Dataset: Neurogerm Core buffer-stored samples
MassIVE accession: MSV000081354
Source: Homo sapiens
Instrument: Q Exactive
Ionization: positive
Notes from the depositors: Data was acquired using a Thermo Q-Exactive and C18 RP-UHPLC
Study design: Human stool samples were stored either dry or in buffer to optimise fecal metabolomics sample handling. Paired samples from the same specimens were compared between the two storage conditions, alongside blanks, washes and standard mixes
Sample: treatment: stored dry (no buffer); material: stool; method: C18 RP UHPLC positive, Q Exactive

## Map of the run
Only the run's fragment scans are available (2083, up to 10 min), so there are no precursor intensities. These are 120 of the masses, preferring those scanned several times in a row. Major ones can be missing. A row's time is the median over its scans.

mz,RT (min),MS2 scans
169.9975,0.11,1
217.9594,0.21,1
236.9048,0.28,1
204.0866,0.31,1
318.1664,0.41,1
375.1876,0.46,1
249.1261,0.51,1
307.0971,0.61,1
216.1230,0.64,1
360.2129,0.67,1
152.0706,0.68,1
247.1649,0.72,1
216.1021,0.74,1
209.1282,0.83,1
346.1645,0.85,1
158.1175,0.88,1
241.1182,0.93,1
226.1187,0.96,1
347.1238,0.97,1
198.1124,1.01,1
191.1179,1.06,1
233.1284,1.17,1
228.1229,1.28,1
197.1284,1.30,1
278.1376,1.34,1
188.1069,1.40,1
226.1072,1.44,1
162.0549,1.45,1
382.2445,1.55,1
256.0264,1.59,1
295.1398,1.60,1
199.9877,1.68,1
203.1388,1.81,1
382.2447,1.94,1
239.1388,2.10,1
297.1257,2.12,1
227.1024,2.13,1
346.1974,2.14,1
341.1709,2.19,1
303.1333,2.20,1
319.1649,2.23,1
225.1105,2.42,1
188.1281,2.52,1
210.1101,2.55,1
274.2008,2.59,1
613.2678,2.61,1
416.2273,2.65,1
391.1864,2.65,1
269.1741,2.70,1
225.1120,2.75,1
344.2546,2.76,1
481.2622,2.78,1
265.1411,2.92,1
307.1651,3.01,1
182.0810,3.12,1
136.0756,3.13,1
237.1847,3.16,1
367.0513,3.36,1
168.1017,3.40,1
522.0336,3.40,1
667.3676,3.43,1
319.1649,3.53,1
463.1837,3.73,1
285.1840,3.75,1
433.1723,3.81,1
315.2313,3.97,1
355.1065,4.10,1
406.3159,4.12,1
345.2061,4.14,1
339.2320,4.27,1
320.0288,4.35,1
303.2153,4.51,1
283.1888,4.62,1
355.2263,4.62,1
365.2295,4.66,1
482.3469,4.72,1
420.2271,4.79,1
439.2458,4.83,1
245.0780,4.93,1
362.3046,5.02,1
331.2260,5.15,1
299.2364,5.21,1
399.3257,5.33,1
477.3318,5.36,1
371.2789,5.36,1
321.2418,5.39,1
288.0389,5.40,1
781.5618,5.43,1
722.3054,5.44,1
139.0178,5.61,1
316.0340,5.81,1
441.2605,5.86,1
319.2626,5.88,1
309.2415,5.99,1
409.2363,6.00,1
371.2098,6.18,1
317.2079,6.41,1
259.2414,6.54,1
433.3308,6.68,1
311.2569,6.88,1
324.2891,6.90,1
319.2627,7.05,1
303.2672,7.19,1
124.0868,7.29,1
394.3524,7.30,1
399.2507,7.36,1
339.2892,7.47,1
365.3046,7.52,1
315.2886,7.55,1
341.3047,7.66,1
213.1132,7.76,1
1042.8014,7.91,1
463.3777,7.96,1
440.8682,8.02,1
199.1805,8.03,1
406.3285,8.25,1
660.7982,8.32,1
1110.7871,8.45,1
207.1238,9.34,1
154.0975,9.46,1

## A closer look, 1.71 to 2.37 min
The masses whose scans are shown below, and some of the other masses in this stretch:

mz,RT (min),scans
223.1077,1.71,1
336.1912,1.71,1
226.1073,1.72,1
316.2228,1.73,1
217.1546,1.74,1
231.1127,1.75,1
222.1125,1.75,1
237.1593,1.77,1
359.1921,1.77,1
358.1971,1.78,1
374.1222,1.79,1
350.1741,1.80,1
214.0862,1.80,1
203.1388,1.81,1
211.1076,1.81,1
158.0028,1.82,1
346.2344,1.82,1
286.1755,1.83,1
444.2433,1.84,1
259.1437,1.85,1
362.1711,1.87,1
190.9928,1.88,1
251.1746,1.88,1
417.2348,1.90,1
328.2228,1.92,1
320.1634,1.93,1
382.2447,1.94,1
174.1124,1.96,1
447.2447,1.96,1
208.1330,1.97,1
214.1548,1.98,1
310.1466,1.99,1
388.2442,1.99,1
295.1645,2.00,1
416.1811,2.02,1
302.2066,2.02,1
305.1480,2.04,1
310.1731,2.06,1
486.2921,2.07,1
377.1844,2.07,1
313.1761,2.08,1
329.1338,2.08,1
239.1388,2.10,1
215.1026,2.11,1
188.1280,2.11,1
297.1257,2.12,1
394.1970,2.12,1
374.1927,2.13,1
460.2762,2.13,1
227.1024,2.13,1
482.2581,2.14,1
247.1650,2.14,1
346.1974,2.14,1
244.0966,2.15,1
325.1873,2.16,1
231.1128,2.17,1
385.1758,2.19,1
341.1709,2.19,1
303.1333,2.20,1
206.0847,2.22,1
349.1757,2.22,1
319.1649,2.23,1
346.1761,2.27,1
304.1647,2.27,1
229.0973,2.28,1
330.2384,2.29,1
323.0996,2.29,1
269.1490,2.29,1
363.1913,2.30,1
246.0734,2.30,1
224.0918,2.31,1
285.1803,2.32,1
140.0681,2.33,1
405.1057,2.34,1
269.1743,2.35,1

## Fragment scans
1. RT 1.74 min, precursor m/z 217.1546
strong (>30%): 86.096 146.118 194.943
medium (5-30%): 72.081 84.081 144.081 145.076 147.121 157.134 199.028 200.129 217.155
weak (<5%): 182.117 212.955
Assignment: C10H21N2O3+; most likely C10H20N2O3 as [M+H]+. No structure assigned.

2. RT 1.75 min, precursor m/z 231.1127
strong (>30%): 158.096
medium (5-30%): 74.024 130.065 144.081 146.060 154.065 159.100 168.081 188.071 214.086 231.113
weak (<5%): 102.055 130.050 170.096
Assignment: Level 2: Tetrahydroharman-3-carboxylic acid | C13H14N2O2 | [M+H]+ | [nH]1c2c(c3ccccc13)CC(C(=O)O)NC2C. Compound class: Alkaloids and derivatives > Harmala alkaloids.

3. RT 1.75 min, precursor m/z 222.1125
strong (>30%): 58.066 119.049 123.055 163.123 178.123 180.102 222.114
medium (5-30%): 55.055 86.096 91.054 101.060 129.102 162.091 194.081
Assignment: Composition C12H16NO3+; not identified further. This scan alone may not settle the call.

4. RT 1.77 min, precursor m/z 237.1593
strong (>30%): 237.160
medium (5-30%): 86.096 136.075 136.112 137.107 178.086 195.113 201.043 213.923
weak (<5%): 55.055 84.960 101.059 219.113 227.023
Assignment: Tentative composition C13H21N2O2+. This spectrum alone may not be enough to confirm it.

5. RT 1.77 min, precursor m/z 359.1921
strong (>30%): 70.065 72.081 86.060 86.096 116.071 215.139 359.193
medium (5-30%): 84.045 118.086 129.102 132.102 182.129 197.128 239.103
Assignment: C15H27N4O6+; most likely C15H26N4O6 as [M+H]+. No structure assigned.

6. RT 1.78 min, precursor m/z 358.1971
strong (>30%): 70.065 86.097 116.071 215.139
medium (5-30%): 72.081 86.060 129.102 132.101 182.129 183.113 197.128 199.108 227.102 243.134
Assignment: C16H28N3O6+; most likely C16H27N3O6 as [M+H]+. No structure assigned.
Structure candidates for C16H27N3O6 [M+H]+, most likely first:
Glu-Leu-Pro, CC(C)CC(NC(=O)C(N)CCC(=O)O)C(=O)N1CCCC1C(=O)O 0.09
Ile-Glu-Pro, CCC(C)C(N)C(=O)NC(CCC(=O)O)C(=O)N1CCCC1C(=O)O 0.05
Leu-Glu-Pro, CC(C)CC(N)C(=O)NC(CCC(=O)O)C(=O)N1CCCC1C(=O)O 0.04
Glu-Ile-Pro, CCC(C)C(NC(=O)C(N)CCC(=O)O)C(=O)N1CCCC1C(=O)O 0.03
none of these 0.79

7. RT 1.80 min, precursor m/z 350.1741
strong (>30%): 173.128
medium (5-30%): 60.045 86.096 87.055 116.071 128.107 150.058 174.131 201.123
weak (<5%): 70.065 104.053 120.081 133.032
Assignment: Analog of Leu-met (CSCCC(NC(=O)C(N)CC(C)C)C(=O)O); mass difference +87.0320, +C3H5NO2. Likely C14H27N3O5S, observed as [M+H]+. The link is tentative.

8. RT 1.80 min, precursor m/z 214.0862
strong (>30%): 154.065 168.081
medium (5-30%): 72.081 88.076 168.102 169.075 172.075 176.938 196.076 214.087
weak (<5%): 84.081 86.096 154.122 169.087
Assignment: Elutes with scan 2, and together they fit one molecule, C13H14N2O2, as [M+H]+ there and [M+H-NH3]+ here. That would make the ion C13H12NO2+.

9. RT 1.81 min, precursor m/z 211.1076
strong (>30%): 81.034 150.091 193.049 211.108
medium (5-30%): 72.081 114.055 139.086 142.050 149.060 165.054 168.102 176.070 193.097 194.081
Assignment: Composition C10H15N2O3+; not identified further.

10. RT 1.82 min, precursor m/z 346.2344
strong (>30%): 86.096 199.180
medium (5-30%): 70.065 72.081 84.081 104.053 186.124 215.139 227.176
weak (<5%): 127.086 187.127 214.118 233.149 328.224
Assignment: C16H32N3O5+; most likely C16H31N3O5 as [M+H]+. No structure assigned. Likely class: Polypeptides.

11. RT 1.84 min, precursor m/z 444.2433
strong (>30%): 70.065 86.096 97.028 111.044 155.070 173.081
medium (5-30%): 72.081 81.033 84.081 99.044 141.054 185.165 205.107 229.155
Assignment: Composition C18H38NO11+; not identified further.

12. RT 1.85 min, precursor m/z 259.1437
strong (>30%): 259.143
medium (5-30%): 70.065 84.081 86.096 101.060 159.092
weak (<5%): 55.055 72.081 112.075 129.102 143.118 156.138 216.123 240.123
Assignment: C15H19N2O2+; most likely C15H18N2O2 as [M+H]+. No structure assigned.

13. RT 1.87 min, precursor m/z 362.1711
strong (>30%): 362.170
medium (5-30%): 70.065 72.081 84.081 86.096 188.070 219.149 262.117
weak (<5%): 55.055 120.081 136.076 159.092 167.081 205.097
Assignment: C18H24N3O5+; most likely C18H23N3O5 as [M+H]+. No structure assigned.
Structure candidates for C18H23N3O5 [M+H]+, most likely first:
CC(C)(C)OC(=O)NCC(=O)NC(Cc1c[nH]c2ccccc12)C(=O)O 0.38
none of these 0.62

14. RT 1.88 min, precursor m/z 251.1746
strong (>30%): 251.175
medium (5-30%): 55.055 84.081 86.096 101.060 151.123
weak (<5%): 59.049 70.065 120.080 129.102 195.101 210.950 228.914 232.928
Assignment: Tentative composition C14H23N2O2+.

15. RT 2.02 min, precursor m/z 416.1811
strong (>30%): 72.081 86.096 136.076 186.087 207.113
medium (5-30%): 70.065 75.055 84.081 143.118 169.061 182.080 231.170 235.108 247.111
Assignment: C21H26N3O6+; most likely C21H25N3O6 as [M+H]+. No structure assigned.
Structure candidates for C21H25N3O6 [M+H]+, most likely first:
Ala-Tyr-Tyr, CC(N)C(=O)NC(Cc1ccc(O)cc1)C(=O)NC(Cc1ccc(O)cc1)C(=O)O 0.31
Tyr-Ala-Tyr, CC(NC(=O)C(N)Cc1ccc(O)cc1)C(=O)NC(Cc1ccc(O)cc1)C(=O)O 0.08
Ser-Phe-Tyr, NC(CO)C(=O)NC(Cc1ccccc1)C(=O)NC(Cc1ccc(O)cc1)C(=O)O 0.06
CC(N)C(=O)NC(Cc1ccc(O)cc1)C(=O)NC(Cc1cccc(O)c1)C(=O)O (in silico) 0.05
Tyr-Tyr-Ala, CC(NC(=O)C(Cc1ccc(O)cc1)NC(=O)C(N)Cc1ccc(O)cc1)C(=O)O 0.04
none of these 0.46

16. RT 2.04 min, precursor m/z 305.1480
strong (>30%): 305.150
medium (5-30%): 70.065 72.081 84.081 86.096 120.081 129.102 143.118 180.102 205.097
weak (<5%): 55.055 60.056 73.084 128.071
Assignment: Tentative composition C16H21N2O4+. This ion alone may not settle the call.

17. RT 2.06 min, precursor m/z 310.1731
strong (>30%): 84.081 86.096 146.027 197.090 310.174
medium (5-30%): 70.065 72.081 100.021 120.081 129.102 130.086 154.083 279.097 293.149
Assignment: C13H25N3NaO4+; most likely C13H25N3O4 as [M+Na]+. No structure assigned.

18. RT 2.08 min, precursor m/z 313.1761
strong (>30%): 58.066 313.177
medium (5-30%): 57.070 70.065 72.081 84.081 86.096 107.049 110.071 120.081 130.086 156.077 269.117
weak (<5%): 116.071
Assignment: Tentative composition C15H25N2O5+. This ion alone may not settle the call.

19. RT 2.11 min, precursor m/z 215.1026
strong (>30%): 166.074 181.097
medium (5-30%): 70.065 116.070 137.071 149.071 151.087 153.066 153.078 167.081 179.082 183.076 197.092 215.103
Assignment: Tentative composition C9H15N2O4+.

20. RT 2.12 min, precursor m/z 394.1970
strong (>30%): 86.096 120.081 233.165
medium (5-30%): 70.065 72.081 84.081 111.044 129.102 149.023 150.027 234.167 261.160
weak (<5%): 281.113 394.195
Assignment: [M+H]+ of C19H27N3O6; a weak lead is Ile-Phe-Asp, CCC(C)C(N)C(=O)NC(Cc1ccccc1)C(=O)NC(CC(=O)O)C(=O)O or something close to it. Likely class: Carboxylic acids and derivatives.

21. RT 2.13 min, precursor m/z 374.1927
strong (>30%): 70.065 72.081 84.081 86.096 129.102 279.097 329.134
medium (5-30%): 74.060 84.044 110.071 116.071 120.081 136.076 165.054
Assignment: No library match. Formula: undetermined. Neutral losses: C2H7N to 329.134. Fragments with one fitting formula: 136.076 C8H10NO+, 86.096 C5H12N+, 84.081 C5H10N+, 72.081 C4H10N+, 70.065 C4H8N+.

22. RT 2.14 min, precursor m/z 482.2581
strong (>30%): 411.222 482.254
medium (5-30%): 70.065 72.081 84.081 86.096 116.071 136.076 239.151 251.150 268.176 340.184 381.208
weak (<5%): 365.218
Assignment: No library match. Formula: undetermined. Fragments with one fitting formula: 116.071 C5H10NO2+, 86.096 C5H12N+, 84.081 C5H10N+, 72.081 C4H10N+, 70.065 C4H8N+.

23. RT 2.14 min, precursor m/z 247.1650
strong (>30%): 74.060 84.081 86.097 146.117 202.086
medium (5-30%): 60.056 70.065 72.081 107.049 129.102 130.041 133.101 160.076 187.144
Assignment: C11H23N2O4+; most likely C11H22N2O4 as [M+H]+. No structure assigned. Likely class: Carboxylic acids and derivatives. This scan alone may not settle the call.

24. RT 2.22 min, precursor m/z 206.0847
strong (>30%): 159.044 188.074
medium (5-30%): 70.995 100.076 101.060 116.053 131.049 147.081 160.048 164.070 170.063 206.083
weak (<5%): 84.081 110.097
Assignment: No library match. Formula: undetermined. Neutral losses: H2O to 188.074, 2 H2O to 170.063. Fragments with one fitting formula: 101.060 C5H9O2+, 100.076 C5H10NO+.

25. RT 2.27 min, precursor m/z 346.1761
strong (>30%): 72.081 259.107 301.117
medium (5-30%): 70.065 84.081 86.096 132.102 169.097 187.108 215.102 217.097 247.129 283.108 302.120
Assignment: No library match. Tentative formulas, best first: C18H24N3O4+ 0.60. If right, neutral C18H23N3O4, [M+H]+. Fragments with one fitting formula: 132.102 C6H14NO2+, 86.096 C5H12N+, 84.081 C5H10N+, 72.081 C4H10N+, 70.065 C4H8N+.

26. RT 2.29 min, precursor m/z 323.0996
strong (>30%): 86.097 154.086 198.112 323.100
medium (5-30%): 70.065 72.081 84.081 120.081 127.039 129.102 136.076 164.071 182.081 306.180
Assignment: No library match. Tentative formulas, best first: C11H20N2O7P+ 0.30; C16H16N2NaO4+ 0.12. Neutral losses: C2H8NO4P to 182.081. Fragments with one fitting formula: 154.086 C8H12NO2+, 136.076 C8H10NO+, 120.081 C8H10N+, 86.097 C5H12N+, 70.065 C4H8N+.

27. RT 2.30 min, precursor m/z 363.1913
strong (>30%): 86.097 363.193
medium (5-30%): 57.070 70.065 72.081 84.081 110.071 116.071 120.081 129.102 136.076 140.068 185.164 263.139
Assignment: Tentative composition C19H27N2O5+. Likely class: Carboxylic acids and derivatives.

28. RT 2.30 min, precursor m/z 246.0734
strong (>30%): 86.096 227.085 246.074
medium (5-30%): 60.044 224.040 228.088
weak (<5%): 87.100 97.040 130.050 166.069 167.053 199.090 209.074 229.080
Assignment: Composition C11H13NNaO4+; not identified further. This ion alone may not settle the call. Some main peaks are unassigned, so the spectrum may be mixed.

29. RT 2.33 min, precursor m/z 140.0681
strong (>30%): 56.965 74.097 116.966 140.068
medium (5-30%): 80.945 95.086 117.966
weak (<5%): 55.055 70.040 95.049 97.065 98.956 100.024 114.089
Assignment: Tentative composition C5H11NNaO2+. This spectrum alone may not be enough to confirm it. Some main peaks are unassigned, so the spectrum may be mixed.

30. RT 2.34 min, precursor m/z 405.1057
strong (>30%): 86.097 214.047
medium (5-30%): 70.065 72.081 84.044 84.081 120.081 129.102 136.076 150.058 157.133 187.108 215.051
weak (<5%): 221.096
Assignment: Tentative composition C20H18N2NaO6+.

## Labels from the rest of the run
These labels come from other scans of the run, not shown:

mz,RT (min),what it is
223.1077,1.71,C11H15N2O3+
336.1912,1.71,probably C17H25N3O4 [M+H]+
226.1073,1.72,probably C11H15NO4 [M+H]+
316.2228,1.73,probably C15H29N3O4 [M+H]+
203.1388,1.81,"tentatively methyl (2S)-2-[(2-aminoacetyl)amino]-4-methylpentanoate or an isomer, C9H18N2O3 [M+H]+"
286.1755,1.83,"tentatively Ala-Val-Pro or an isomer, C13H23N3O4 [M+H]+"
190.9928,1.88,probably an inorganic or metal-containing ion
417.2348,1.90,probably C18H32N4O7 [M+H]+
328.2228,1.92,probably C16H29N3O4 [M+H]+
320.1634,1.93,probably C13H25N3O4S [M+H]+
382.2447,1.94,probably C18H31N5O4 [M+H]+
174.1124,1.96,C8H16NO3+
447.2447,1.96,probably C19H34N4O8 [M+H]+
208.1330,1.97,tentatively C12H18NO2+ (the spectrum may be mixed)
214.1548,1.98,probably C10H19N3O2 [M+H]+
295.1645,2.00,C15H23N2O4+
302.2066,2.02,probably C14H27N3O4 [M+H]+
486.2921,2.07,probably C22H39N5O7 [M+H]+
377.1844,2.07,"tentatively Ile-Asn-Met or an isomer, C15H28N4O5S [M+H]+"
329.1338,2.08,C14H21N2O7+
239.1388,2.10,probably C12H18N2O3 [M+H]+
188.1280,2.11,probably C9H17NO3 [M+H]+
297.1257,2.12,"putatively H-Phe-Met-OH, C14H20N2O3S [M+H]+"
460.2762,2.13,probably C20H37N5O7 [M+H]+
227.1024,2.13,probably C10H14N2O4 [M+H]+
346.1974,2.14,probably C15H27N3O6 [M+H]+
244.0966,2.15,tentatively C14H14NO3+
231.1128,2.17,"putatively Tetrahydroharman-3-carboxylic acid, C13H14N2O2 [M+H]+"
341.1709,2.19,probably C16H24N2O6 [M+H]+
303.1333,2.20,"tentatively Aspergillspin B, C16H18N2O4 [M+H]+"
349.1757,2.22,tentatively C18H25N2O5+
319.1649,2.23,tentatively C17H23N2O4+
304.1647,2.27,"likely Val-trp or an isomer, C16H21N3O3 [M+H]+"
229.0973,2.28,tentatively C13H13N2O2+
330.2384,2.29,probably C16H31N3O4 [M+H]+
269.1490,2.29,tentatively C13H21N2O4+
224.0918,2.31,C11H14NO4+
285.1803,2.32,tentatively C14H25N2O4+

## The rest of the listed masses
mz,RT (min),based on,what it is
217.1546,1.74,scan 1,probably C10H20N2O3 [M+H]+
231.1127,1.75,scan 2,"putatively Tetrahydroharman-3-carboxylic acid, C13H14N2O2 [M+H]+"
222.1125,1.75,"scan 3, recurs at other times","probably C12H16NO3+ (perhaps background, or a peak's tail)"
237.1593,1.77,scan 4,tentatively C13H21N2O2+
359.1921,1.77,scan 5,probably C15H26N4O6 [M+H]+
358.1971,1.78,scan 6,probably C16H27N3O6 [M+H]+
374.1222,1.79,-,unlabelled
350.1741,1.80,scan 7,probably C14H27N3O5S [M+H]+
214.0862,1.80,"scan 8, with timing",probably [M+H-NH3]+ of the molecule that gives 231.1127 (putatively Tetrahydroharman-3-carboxylic acid)
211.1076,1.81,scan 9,C10H15N2O3+
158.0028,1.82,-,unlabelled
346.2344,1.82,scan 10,probably C16H31N3O5 [M+H]+
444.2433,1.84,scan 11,C18H38NO11+
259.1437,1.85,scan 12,probably C15H18N2O2 [M+H]+
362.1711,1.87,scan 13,probably C18H23N3O5 [M+H]+
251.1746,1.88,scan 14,tentatively C14H23N2O2+
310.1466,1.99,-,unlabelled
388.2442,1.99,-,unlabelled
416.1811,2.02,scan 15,probably C21H25N3O6 [M+H]+
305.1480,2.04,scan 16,tentatively C16H21N2O4+
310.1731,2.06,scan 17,probably C13H25N3O4 [M+Na]+
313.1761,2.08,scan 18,tentatively C15H25N2O5+
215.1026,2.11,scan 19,tentatively C9H15N2O4+
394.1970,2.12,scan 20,"tentatively Ile-Phe-Asp or an isomer, C19H27N3O6 [M+H]+"
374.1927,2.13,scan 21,unlabelled
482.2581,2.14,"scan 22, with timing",probably [M+Na]+ of the molecule that gives 460.2762 (C20H37N5O7)
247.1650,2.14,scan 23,probably C11H22N2O4 [M+H]+
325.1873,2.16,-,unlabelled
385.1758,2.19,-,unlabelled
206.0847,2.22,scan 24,unlabelled
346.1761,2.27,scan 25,unlabelled
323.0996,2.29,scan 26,unlabelled
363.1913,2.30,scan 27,tentatively C19H27N2O5+
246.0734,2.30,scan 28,probably C11H13NNaO4+ (the spectrum may be mixed)
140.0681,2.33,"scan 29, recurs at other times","tentatively C5H11NNaO2+ (the spectrum may be mixed) (perhaps background, or a peak's tail)"
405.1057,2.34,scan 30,tentatively C20H18N2NaO6+
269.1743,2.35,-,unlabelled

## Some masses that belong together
- At 1.75 min, 2 masses probably come from one molecule, putatively Tetrahydroharman-3-carboxylic acid (C13H14N2O2): 231.1127 [M+H]+ and 214.0862 [M+H-NH3]+.
- At 2.13 min, 2 masses probably come from one molecule, C20H37N5O7: 460.2762 [M+H]+ and 482.2581 [M+Na]+.